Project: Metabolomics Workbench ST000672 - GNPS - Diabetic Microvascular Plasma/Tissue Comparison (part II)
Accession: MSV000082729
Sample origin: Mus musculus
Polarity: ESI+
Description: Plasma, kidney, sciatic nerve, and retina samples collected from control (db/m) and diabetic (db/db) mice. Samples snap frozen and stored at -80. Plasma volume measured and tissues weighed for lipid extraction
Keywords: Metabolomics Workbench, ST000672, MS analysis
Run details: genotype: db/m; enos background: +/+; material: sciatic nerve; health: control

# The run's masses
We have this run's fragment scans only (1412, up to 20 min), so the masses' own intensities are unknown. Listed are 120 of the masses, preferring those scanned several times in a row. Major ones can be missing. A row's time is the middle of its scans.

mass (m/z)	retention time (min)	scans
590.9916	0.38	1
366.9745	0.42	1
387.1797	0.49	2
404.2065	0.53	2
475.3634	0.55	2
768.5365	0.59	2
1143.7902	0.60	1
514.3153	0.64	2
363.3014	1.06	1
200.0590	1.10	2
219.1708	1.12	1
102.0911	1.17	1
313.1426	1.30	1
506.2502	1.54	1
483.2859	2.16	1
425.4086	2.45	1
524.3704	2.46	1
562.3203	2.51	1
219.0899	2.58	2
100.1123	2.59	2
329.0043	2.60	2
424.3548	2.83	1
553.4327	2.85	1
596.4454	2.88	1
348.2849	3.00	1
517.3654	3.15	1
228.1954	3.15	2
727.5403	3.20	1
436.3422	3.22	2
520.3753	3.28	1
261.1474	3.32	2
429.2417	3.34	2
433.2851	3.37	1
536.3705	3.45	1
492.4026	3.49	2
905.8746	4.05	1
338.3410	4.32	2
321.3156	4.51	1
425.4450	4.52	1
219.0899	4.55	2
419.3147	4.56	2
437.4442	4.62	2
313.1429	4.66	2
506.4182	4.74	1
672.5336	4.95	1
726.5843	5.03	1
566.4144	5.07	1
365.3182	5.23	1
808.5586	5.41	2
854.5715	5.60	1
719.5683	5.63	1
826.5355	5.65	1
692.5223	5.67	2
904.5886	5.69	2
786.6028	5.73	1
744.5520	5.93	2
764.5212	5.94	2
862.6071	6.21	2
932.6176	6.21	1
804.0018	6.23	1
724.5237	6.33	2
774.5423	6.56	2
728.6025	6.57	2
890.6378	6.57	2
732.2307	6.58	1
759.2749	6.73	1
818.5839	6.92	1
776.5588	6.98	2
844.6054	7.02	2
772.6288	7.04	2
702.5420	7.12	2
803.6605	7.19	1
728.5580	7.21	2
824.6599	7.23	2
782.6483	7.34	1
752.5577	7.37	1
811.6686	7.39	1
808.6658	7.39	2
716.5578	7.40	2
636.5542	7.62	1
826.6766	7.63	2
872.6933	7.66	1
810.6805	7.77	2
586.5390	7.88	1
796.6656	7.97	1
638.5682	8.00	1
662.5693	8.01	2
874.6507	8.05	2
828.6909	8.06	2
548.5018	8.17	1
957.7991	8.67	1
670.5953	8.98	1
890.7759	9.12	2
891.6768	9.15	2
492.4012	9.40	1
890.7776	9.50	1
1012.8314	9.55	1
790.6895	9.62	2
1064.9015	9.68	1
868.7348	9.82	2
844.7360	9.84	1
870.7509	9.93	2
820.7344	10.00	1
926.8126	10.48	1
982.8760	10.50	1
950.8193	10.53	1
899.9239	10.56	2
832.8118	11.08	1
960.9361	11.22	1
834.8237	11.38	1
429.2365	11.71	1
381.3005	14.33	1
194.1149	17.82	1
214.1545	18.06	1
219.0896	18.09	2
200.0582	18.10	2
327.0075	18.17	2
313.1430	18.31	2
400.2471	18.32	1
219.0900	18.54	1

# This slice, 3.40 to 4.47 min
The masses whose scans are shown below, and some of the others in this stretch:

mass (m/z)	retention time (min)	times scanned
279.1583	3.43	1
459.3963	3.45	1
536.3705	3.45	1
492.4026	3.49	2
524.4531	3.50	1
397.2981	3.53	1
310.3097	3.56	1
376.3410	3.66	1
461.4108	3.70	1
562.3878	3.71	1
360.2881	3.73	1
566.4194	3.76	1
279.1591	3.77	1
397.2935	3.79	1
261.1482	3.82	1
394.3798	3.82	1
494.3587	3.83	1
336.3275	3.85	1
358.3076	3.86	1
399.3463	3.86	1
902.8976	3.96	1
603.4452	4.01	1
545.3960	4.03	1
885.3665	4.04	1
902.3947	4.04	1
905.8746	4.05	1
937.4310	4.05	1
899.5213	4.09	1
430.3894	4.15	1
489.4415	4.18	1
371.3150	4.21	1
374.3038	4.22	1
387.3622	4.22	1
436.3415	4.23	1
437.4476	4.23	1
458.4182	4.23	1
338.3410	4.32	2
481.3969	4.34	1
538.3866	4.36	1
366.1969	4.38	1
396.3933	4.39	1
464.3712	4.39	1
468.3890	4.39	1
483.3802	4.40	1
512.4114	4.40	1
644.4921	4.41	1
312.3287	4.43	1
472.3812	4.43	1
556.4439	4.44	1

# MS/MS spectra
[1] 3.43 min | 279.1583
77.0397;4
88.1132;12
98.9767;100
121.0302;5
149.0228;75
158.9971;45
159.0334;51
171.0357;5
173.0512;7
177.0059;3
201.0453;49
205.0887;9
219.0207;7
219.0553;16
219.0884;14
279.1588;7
Likely calcium adduct ion: CaC10H27N2O4+. Confidence 0.73.

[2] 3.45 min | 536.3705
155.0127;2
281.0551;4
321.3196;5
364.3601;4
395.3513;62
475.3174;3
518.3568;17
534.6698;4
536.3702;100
LPE 22:1, C27H54NO7P, [M+H]+; lysophosphatidylethanolamine by its class-specific fragments.
Peak formulas, by exact mass:
m/z 364.3601 C24H46NO+
m/z 395.3513 C25H47O3+
m/z 475.3174 C25H48O6P+ loss of C2H7NO
m/z 536.3702 precursor

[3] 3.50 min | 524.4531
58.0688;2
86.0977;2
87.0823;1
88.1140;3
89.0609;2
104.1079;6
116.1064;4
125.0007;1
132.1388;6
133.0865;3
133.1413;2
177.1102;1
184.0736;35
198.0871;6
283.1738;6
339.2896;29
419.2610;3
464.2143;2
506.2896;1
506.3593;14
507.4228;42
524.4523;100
Low-mass fragments fit 132.1388 C7H18NO+, 104.1079 C5H14NO+, 89.0609 C4H9O2+.

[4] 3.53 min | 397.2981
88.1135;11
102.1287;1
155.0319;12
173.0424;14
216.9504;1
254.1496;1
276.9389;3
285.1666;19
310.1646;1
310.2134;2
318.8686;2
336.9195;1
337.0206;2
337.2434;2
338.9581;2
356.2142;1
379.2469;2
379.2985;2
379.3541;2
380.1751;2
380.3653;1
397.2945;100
Low-mass fragments fit 102.1287 C6H16N+.

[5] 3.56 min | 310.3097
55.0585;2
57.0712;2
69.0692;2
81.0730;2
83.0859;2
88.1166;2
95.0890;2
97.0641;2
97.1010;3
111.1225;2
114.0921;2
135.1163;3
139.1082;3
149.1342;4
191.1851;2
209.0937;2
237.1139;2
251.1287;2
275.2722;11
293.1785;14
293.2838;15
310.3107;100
Ion formula probably C20H40NO+.

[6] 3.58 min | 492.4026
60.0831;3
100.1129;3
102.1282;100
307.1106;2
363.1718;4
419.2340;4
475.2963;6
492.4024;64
Ion formula probably C30H54NO4+. A better scan would help confirm this. Confidence 0.77.

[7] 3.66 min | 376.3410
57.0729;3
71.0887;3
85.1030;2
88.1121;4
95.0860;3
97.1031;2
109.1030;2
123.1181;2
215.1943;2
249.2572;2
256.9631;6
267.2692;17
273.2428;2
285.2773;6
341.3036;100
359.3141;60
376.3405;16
C21H46NO4+; most likely C21H42O4 as [M+NH4]+. No structure assigned. Confidence 1.00. Likely class: Glycerolipids.
Peak formulas, by exact mass:
m/z 267.2692 C18H35O+
m/z 285.2773 C18H37O2+ loss of C3H9NO2
m/z 341.3036 C21H41O3+ loss of H2O + NH3
m/z 359.3141 C21H43O4+ loss of NH3
m/z 376.3405 precursor

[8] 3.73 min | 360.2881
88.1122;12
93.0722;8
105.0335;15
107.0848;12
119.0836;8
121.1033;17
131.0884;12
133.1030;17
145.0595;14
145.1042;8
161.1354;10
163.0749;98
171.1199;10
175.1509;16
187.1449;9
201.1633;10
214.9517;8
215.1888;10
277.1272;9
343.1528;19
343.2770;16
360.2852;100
Low-mass fragments fit 88.1122 C5H14N+. Ranked ion formulas (unconfirmed): C23H38NO2+, score 0.32.

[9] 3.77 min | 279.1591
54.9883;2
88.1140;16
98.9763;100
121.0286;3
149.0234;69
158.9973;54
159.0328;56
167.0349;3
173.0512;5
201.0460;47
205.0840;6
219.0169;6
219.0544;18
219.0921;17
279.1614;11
Likely calcium adduct ion: CaC10H27N2O4+. Confidence 0.73.

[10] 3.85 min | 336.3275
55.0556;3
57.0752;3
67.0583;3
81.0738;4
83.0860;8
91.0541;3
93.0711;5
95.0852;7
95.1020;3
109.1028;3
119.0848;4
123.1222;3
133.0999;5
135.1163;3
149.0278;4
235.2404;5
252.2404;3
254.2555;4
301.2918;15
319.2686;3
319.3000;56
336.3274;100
The ion is C22H42NO+. A better scan would help confirm this. Confidence 0.95.
Peak formulas, by exact mass:
m/z 83.0860 C6H11+
m/z 91.0541 C7H7+
m/z 93.0711 C7H9+
m/z 95.0852 C7H11+
m/z 119.0848 C9H11+
m/z 135.1163 C10H15+
m/z 319.3000 C22H39O+ loss of NH3
m/z 336.3274 precursor

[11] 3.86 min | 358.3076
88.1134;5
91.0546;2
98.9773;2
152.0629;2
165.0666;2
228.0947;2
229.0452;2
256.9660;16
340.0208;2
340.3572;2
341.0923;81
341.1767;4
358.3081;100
The ion is C22H41NNaO+. Another ion of the same compound would help confirm this.

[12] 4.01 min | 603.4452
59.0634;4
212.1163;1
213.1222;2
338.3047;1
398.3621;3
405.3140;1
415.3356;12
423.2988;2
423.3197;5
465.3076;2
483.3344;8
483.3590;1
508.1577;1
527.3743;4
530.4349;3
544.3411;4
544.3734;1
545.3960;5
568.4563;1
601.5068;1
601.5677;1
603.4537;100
Neutral losses: C3H9N to 544.3734.

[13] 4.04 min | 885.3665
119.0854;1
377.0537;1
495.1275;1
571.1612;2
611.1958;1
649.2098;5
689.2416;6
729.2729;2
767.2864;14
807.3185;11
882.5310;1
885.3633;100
Neutral losses: C6H6 to 807.3185. Low-mass fragments fit 119.0854 C9H11+.

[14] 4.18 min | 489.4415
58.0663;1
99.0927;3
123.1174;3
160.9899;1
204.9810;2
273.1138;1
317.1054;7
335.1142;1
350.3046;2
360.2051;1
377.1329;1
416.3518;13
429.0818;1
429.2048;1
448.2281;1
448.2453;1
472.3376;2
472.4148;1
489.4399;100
Ion formula probably C31H57N2O2+. Confidence 0.66.
Peak formulas, by exact mass:
m/z 58.0663 C3H8N+
m/z 99.0927 C5H11N2+
m/z 123.1174 C9H15+
m/z 350.3046 C22H40NO2+
m/z 416.3518 C27H46NO2+ loss of C4H11N
m/z 472.4148 C31H54NO2+ loss of NH3
m/z 489.4399 precursor

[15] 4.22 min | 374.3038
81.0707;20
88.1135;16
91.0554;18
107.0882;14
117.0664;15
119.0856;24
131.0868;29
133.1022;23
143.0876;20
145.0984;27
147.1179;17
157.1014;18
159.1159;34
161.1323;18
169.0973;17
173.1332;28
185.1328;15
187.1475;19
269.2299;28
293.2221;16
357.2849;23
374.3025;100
Low-mass fragments fit 173.1332 C13H17+, 161.1323 C12H17+, 157.1014 C12H13+, 147.1179 C11H15+, 133.1022 C10H13+, 131.0868 C10H11+, 119.0856 C9H11+, 91.0554 C7H7+, 81.0707 C6H9+. Possible markers: 91.0554 (benzyl or tropylium).

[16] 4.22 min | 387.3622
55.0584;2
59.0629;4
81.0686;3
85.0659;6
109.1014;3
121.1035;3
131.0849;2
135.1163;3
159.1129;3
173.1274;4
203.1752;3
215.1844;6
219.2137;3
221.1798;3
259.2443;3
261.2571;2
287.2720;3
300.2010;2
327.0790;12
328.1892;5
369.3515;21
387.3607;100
Ion formula probably C27H47O+.

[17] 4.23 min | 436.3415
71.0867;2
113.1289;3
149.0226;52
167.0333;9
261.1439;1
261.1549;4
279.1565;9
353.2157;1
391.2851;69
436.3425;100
C26H46NO4+; most likely C26H42O4 as [M+NH4]+. No structure assigned. Confidence 0.94. Likely class: Benzene and substituted derivatives.
Peak formulas, by exact mass:
m/z 149.0226 C8H5O3+
m/z 167.0333 C8H7O4+
m/z 391.2851 C24H39O4+ loss of C2H7N
m/z 436.3425 precursor

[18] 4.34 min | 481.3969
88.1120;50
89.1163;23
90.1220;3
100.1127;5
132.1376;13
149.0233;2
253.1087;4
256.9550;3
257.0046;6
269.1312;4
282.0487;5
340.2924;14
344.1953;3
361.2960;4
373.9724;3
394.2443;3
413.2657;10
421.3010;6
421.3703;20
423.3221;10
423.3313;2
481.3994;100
Low-mass fragments fit 132.1376 C7H18NO+, 100.1127 C6H14N+, 88.1120 C5H14N+.

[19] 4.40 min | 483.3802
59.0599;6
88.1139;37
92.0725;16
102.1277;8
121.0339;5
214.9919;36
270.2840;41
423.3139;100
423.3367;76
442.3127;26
Low-mass fragments fit 102.1277 C6H16N+, 59.0599 C2H7N2+.

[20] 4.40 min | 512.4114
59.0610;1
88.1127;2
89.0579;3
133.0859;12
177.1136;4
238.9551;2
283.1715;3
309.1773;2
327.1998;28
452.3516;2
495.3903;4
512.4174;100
C26H58NO8+; most likely C26H54O8 as [M+NH4]+. No structure assigned. Confidence 0.96. Likely class: Organooxygen compounds.
Possible structures for C26H54O8 [M+NH4]+ (probability):
Dodecylheptaglycol, CCCCCCCCCCCCOCCOCCOCCOCCOCCOCCOCCO, p=14%
CCCCCCCCCCC(C)OCCOCCOCCOCCOCCOCCOCCO (in silico), p=7%
CCCCCCCC(CCCC)OCCOCCOCCOCCOCCOCCOCCO, p=6%
something else, p=73%
Peak formulas, by exact mass:
m/z 133.0859 C6H13O3+
m/z 177.1136 C8H17O4+
m/z 327.1998 C14H31O8+
m/z 495.3903 C26H55O8+ loss of NH3
m/z 512.4174 precursor

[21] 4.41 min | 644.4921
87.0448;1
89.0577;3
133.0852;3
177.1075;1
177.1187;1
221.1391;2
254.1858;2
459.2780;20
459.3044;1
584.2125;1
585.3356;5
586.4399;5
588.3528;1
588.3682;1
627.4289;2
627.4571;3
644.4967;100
C32H70NO11+; most likely C32H66O11 as [M+NH4]+. No structure assigned. Confidence 0.74.
Possible structures for C32H66O11 [M+NH4]+ (probability):
CCCCCCCCCCCCOCCOCCOCCOCCOCCOCCOCCOCCOCCOCCO, p=39%
CC(C)CC(C)CC(CC(C)C)OCCOCCOCCOCCOCCOCCOCCOCCOCCOCCO, p=4%
something else, p=57%
Peak formulas, by exact mass:
m/z 133.0852 C6H13O3+
m/z 221.1391 C10H21O5+
m/z 459.2780 C20H43O11+
m/z 644.4967 precursor

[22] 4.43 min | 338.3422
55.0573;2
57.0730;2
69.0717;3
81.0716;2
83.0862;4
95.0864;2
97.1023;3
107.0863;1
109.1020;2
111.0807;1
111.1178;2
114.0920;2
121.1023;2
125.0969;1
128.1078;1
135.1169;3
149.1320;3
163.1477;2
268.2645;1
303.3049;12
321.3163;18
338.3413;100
The ion is C22H44NO+. Confidence 0.98. Likely class: Fatty Acyls.
Peak formulas, by exact mass:
m/z 83.0862 C6H11+
m/z 95.0864 C7H11+
m/z 97.1023 C7H13+
m/z 107.0863 C8H11+
m/z 109.1020 C8H13+
m/z 111.0807 C7H11O+
m/z 111.1178 C8H15+
m/z 114.0920 C6H12NO+
m/z 121.1023 C9H13+
m/z 125.0969 C8H13O+
m/z 128.1078 C7H14NO+
m/z 135.1169 C10H15+
m/z 149.1320 C11H17+
m/z 163.1477 C12H19+
m/z 268.2645 C17H34NO+ loss of C5H10
m/z 303.3049 C22H39+ loss of H2O + NH3
m/z 321.3163 C22H41O+ loss of NH3
m/z 338.3413 precursor

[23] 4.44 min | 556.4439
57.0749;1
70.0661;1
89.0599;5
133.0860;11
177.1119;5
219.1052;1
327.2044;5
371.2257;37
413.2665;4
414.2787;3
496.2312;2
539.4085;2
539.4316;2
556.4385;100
[M+NH4]+ of C28H58O9; a weak lead is Octaethylene glycol monododecyl ether, CCCCCCCCCCCCOCCOCCOCCOCCOCCOCCOCCOCCO or something close to it. Confidence 0.51. Likely class: Organooxygen compounds.
Possible structures for C28H58O9 [M+NH4]+ (probability):
Octaethylene glycol monododecyl ether, CCCCCCCCCCCCOCCOCCOCCOCCOCCOCCOCCOCCO, p=40%
something else, p=60%
Peak formulas, by exact mass:
m/z 89.0599 C4H9O2+
m/z 133.0860 C6H13O3+
m/z 177.1119 C8H17O4+
m/z 371.2257 C16H35O9+
m/z 556.4385 precursor

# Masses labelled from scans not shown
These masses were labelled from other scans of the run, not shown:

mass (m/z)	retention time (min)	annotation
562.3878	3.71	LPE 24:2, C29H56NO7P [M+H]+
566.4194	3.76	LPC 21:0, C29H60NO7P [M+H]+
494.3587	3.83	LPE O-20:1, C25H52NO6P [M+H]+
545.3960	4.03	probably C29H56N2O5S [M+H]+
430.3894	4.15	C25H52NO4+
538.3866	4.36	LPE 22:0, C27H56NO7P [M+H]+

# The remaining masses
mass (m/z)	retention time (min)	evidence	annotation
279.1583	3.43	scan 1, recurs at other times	probably a calcium adduct ion (perhaps background, or a peak's tail)
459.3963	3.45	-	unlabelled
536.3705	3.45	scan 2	LPE 22:1, C27H54NO7P [M+H]+
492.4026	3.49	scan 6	tentatively C30H54NO4+
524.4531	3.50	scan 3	unlabelled
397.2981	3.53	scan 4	unlabelled
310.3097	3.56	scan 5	tentatively C20H40NO+
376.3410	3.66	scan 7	probably C21H42O4 [M+NH4]+
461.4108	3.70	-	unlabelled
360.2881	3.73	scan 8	unlabelled
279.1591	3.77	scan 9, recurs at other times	probably a calcium adduct ion (perhaps background, or a peak's tail)
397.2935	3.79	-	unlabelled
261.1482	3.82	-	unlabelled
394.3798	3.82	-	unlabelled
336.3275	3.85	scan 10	probably C22H42NO+
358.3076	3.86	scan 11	probably C22H41NNaO+
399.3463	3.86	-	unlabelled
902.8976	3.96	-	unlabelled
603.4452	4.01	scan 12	unlabelled
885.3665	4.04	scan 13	unlabelled
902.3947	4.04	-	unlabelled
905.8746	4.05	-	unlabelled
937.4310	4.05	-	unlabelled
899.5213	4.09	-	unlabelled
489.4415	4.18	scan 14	tentatively C31H57N2O2+
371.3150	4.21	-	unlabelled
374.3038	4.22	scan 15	unlabelled
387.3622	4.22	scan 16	tentatively C27H47O+
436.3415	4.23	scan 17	probably C26H42O4 [M+NH4]+
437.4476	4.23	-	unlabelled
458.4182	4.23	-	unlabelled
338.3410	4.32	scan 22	C22H44NO+
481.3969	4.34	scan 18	unlabelled
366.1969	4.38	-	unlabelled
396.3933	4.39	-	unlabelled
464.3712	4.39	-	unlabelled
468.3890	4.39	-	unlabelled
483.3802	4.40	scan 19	unlabelled
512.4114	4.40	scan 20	probably C26H54O8 [M+NH4]+
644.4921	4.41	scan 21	probably C32H66O11 [M+NH4]+
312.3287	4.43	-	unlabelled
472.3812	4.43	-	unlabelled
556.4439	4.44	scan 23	tentatively Octaethylene glycol monododecyl ether or an isomer, C28H58O9 [M+NH4]+, usually a lab contaminant